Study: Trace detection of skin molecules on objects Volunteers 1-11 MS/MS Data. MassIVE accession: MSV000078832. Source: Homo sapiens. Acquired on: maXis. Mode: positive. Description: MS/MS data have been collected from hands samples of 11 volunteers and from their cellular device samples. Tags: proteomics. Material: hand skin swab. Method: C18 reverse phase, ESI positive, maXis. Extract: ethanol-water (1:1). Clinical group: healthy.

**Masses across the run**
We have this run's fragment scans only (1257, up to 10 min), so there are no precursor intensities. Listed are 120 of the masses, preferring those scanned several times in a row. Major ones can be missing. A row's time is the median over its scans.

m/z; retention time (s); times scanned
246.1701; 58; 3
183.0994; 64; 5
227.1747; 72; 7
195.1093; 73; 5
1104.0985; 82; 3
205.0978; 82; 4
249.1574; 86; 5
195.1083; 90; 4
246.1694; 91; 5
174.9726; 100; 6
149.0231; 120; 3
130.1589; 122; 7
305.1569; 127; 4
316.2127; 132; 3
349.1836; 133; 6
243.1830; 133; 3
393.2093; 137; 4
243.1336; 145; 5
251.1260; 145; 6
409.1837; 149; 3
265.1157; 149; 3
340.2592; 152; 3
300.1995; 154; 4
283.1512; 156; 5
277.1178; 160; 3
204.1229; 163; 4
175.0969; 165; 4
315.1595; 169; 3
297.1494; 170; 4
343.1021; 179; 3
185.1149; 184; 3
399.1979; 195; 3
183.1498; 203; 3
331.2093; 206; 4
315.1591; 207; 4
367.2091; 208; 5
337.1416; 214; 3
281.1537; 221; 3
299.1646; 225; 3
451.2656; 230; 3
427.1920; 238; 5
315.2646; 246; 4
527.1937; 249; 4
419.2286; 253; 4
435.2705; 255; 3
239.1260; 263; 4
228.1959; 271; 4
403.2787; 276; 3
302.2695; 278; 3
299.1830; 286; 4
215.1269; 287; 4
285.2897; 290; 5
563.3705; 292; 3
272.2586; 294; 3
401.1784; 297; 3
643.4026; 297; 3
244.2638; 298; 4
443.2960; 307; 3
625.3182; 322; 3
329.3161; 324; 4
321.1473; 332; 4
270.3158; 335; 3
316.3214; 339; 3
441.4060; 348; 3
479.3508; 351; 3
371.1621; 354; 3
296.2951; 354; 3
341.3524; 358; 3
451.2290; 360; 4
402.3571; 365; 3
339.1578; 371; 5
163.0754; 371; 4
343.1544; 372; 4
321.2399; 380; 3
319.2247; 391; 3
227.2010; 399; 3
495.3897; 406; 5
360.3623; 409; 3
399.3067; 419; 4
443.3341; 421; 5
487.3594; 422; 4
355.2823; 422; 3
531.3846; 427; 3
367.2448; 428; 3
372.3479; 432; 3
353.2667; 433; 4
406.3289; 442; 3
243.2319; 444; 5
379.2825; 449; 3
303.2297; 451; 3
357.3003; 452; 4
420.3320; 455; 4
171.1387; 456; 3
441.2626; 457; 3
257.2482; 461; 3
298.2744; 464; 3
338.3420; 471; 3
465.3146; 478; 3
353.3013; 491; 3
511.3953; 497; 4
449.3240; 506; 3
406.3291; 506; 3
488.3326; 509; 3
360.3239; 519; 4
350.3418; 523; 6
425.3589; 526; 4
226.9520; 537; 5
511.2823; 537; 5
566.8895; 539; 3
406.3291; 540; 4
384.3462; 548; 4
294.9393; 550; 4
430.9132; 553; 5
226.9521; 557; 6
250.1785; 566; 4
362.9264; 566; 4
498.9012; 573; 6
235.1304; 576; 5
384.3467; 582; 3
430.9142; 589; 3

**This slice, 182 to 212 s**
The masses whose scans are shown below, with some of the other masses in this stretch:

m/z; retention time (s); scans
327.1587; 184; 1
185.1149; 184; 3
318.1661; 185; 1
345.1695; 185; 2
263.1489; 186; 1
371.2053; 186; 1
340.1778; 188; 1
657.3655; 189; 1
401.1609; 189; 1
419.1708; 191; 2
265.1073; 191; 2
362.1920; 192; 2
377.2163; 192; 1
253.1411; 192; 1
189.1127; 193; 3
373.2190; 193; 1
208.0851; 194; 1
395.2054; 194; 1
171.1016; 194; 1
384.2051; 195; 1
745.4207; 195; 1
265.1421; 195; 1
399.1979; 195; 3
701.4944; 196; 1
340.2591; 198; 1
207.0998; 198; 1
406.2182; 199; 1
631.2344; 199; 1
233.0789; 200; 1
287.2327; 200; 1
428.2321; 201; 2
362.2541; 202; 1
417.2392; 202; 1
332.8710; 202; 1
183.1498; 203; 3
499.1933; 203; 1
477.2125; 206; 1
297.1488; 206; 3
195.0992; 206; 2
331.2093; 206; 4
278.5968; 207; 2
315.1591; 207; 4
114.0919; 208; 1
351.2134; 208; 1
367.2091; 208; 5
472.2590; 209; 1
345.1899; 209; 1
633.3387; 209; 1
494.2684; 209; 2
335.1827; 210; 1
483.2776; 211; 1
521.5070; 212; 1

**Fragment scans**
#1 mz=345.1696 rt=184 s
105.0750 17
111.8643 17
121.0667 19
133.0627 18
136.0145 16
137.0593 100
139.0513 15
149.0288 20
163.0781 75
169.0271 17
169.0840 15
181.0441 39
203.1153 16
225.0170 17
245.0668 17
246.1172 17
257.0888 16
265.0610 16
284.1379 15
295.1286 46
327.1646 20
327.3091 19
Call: No confident formula. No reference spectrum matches.

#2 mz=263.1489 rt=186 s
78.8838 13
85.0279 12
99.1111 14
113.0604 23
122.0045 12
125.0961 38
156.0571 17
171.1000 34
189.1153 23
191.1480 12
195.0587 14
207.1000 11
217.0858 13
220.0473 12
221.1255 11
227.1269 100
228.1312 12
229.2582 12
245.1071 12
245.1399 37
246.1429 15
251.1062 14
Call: Low-mass fragments fit 113.0604 C6H9O2+, 85.0279 C4H5O2+. No confident formula. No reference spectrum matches.

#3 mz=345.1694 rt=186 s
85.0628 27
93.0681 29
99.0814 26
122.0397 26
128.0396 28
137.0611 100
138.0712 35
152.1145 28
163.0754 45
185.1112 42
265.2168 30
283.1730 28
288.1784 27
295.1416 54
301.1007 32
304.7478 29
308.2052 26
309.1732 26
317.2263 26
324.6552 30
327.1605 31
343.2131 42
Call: Tentative composition C18H26NaO5+. Much of the strong signal is not assigned to this ion.

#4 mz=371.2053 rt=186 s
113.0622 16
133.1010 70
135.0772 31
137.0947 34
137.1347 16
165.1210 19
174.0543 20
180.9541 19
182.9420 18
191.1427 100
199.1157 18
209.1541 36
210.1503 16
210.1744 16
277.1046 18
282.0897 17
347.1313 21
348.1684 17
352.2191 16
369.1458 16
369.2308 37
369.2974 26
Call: Low-mass fragments fit 133.1010 C10H13+. No confident formula. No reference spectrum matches.

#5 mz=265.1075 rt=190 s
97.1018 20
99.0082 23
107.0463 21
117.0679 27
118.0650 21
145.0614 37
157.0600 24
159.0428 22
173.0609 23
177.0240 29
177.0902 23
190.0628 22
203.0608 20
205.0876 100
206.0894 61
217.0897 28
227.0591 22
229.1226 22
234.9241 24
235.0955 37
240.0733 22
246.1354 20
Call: Tentative composition C14H17O5+. This scan alone may not settle the call. Much of the strong signal is not assigned to this ion.

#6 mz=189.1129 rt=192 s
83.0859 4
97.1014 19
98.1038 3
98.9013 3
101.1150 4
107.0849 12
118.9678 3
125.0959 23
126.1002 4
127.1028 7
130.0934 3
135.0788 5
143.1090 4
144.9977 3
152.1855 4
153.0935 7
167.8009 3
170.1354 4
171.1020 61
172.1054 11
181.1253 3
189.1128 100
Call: [M+H]+ of C9H16O4; best candidate, uncertain: Azelaic acid, O=C(O)CCCCCCCC(=O)O. Confidence 0.67.
Ranked candidates for C9H16O4 [M+H]+:
Azelaic acid, O=C(O)CCCCCCCC(=O)O (67%)
other (33%)
Peak assignments:
189.1128 precursor
171.1020 C9H15O3+ (H2O lost)
125.0959 C8H13O+ (CH2O2 + H2O lost)
107.0849 C8H11+
97.1014 C7H13+ (C2H4O4 lost)
83.0859 C6H11+ (C3H6O4 lost)

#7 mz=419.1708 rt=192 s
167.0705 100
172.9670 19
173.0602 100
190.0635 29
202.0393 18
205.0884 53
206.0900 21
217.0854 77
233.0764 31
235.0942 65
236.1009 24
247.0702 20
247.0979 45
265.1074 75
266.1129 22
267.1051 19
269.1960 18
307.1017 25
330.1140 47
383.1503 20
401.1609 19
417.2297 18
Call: [M+H]+ of C22H26O8; a weak lead is syringaresinol, COc1cc(C2OCC3C(c4cc(OC)c(O)c(OC)c4)OCC23)cc(OC)c1O or something close to it.

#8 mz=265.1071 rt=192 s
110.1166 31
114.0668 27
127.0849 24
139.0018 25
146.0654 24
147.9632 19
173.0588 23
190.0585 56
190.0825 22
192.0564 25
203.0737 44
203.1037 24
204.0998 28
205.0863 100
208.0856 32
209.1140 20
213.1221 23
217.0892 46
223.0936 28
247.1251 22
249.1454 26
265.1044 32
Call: Tentative composition C12H18NaO5+.

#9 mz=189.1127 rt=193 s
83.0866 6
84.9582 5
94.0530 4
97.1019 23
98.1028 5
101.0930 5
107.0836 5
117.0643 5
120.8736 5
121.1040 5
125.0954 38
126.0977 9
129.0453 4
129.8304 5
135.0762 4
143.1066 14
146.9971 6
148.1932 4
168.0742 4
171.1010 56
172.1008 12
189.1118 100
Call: [M+H]+ of C9H16O4; best candidate, uncertain: Azelaic acid, O=C(O)CCCCCCCC(=O)O. This scan alone may not settle the call. Confidence 0.64.
Ranked candidates for C9H16O4 [M+H]+:
Azelaic acid, O=C(O)CCCCCCCC(=O)O (64%)
other (36%)
Peak assignments:
189.1118 precursor
171.1010 C9H15O3+ (H2O lost)
143.1066 C8H15O2+ (CH2O2 lost)
125.0954 C8H13O+ (CH2O2 + H2O lost)
97.1019 C7H13+ (C2H4O4 lost)
83.0866 C6H11+ (C3H6O4 lost)

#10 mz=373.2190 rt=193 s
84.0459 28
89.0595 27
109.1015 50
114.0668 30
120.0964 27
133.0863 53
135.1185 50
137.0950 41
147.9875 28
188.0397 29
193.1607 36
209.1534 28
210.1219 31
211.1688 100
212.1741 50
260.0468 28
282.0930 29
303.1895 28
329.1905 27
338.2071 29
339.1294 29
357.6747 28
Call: Low-mass fragments fit 133.0863 C6H13O3+, 109.1015 C8H13+, 89.0595 C4H9O2+. No confident formula. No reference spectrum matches.

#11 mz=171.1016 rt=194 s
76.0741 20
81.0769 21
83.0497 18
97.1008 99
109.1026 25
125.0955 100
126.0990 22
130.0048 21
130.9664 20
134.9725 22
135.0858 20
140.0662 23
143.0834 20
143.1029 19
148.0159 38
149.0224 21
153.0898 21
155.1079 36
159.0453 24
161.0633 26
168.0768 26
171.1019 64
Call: The ion is C9H15O3+. This scan alone may not settle the call.

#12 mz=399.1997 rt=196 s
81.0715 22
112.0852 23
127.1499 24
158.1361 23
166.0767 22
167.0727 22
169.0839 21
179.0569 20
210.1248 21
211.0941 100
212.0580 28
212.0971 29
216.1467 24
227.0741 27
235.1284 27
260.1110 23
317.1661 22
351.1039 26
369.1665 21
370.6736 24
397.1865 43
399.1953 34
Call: Elutes with scan 6, and the two masses fit one molecule, C9H16O4, as [M+H]+ there and [2M+Na]+ here. So this ion is probably C18H32NaO8+.

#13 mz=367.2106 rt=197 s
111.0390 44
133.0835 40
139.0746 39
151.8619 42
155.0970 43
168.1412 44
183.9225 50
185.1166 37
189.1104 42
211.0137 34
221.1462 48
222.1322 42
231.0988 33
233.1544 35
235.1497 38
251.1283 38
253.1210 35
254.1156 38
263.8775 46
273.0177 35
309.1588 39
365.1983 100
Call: No confident formula. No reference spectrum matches.

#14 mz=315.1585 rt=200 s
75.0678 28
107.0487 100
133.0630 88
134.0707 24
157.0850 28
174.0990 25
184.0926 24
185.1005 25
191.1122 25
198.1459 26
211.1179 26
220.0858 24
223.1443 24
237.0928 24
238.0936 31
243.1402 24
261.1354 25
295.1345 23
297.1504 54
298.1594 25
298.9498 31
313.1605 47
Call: Low-mass fragments fit 134.0707 C7H8N3+. No confident formula. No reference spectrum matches.

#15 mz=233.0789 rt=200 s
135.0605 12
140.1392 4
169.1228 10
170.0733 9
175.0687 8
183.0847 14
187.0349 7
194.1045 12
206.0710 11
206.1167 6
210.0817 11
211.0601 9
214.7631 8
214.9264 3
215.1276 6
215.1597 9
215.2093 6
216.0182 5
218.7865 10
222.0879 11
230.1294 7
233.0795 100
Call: Neutral losses: C2H6O to 187.0349. No confident formula. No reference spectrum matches.

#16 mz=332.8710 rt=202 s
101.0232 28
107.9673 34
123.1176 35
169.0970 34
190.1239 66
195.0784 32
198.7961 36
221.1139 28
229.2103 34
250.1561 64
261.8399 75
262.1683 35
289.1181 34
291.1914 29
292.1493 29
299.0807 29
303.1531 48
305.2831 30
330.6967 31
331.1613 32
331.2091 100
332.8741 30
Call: Low-mass fragments fit 123.1176 C9H15+, 101.0232 C4H5O3+. No confident formula. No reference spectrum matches.

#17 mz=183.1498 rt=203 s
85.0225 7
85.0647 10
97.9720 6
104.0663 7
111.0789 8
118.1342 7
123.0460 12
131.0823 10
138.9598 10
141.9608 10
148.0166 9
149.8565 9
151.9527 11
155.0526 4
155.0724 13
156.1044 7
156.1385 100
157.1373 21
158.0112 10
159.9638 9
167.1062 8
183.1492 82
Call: Likely formula C10H18N2O ([M+H]+, ion C10H19N2O+). This scan alone may not settle the call. Confidence 0.91.
Peak assignments:
183.1492 precursor
156.1385 C9H18NO+ (HCN lost)
85.0647 C5H9O+ (C5H10N2 lost)

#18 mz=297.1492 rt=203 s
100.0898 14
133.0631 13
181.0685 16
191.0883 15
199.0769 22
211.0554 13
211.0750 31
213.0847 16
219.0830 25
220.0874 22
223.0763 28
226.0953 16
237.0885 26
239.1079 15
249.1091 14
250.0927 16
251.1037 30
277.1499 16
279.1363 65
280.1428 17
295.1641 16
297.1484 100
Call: Tentative composition C19H21O3+. The call may need more than this one scan. Much of the strong signal is not assigned to this ion.

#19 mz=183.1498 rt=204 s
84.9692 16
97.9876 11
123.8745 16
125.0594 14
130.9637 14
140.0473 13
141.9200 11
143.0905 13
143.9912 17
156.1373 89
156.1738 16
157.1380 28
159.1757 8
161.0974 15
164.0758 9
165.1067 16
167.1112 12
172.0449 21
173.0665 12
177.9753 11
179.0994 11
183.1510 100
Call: Neutral losses: HCN to 156.1373. No confident formula. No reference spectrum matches.

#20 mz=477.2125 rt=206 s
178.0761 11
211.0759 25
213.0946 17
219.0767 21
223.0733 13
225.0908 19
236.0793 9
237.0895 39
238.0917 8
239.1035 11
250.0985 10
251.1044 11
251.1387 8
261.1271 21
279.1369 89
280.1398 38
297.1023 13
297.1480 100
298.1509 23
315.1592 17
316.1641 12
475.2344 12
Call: No confident formula. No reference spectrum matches.

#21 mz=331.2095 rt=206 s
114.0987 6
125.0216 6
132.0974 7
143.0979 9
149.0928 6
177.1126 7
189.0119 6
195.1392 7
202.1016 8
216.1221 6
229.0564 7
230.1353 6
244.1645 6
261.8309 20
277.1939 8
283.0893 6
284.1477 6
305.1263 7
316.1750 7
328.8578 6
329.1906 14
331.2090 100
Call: No confident formula. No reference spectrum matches.

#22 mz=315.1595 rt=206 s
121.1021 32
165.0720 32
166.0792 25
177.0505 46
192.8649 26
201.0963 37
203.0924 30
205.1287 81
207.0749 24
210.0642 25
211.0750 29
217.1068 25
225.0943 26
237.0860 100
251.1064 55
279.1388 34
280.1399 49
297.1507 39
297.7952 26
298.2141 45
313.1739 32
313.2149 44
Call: Tentative composition C19H23O4+. This scan alone may not settle the call. Much of the strong signal is not assigned to this ion.

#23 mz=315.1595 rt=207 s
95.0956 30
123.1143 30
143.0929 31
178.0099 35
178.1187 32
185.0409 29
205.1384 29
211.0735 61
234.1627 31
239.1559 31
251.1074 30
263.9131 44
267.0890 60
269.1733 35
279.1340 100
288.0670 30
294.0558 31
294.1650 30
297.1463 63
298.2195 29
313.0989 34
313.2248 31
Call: Tentative composition C19H23O4+. This scan alone may not settle the call. Much of the strong signal is not assigned to this ion.

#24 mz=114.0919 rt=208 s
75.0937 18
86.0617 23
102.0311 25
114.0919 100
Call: Tentative composition C6H12NO+. This scan alone may not settle the call.

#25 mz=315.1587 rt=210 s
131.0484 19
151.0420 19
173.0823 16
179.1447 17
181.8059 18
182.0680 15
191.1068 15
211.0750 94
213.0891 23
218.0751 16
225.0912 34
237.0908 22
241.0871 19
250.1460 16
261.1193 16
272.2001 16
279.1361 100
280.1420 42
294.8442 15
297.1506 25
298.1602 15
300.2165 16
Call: Neutral losses: 2 H2O to 279.1361. No confident formula. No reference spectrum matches.

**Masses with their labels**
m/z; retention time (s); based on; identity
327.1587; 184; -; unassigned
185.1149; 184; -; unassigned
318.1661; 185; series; likely an ethoxylated polymer, in a series 44.026 Da apart in neutral mass
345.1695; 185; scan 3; tentatively C18H26NaO5+ (the spectrum may be mixed)
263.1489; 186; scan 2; unassigned
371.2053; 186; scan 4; unassigned
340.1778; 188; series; likely an ethoxylated polymer, in a series 44.026 Da apart in neutral mass
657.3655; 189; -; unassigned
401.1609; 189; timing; probably [M+H-H2O]+ of the molecule that gives 419.1708 (tentatively syringaresinol or an isomer)
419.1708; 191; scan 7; tentatively syringaresinol or an isomer, C22H26O8 [M+H]+
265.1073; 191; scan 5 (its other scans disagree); tentatively C14H17O5+ (the spectrum may be mixed)
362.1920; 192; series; likely an ethoxylated polymer, in a series 44.026 Da apart in neutral mass
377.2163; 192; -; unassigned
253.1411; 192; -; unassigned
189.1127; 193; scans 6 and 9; tentatively Azelaic acid, C9H16O4 [M+H]+
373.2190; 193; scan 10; unassigned
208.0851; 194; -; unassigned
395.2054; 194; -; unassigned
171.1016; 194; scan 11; probably C9H15O3+
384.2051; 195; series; likely an ethoxylated polymer, in a series 44.026 Da apart in neutral mass
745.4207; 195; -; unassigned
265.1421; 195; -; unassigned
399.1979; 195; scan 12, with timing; probably [2M+Na]+ of the molecule that gives 189.1127 (tentatively Azelaic acid)
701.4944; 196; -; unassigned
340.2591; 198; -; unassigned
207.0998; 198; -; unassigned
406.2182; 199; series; likely an ethoxylated polymer, in a series 44.026 Da apart in neutral mass
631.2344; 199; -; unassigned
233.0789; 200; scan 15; unassigned
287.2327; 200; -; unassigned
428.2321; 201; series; likely an ethoxylated polymer, in a series 44.026 Da apart in neutral mass
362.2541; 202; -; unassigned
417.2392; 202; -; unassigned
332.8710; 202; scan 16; unassigned
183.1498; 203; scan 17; probably C10H18N2O [M+H]+
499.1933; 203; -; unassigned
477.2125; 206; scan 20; unassigned
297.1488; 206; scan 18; tentatively C19H21O3+ (the spectrum may be mixed)
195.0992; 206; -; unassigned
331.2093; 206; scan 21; unassigned
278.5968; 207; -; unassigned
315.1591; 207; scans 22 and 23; tentatively C19H23O4+ (the spectrum may be mixed)
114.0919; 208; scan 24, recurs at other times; tentatively C6H12NO+ (perhaps background, or a peak's tail)
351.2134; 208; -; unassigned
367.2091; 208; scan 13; unassigned
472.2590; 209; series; likely an ethoxylated polymer, in a series 44.026 Da apart in neutral mass
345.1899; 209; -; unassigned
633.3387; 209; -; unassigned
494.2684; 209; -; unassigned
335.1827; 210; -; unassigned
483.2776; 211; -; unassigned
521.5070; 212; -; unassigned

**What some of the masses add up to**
- At 191 s, 2 masses probably come from one molecule, tentatively syringaresinol or an isomer (C22H26O8): 419.1708 [M+H]+ and 401.1609 [M+H-H2O]+.
- At 193 s, 2 masses probably come from one molecule, tentatively Azelaic acid (C9H16O4): 189.1127 [M+H]+ and 399.1979 [2M+Na]+.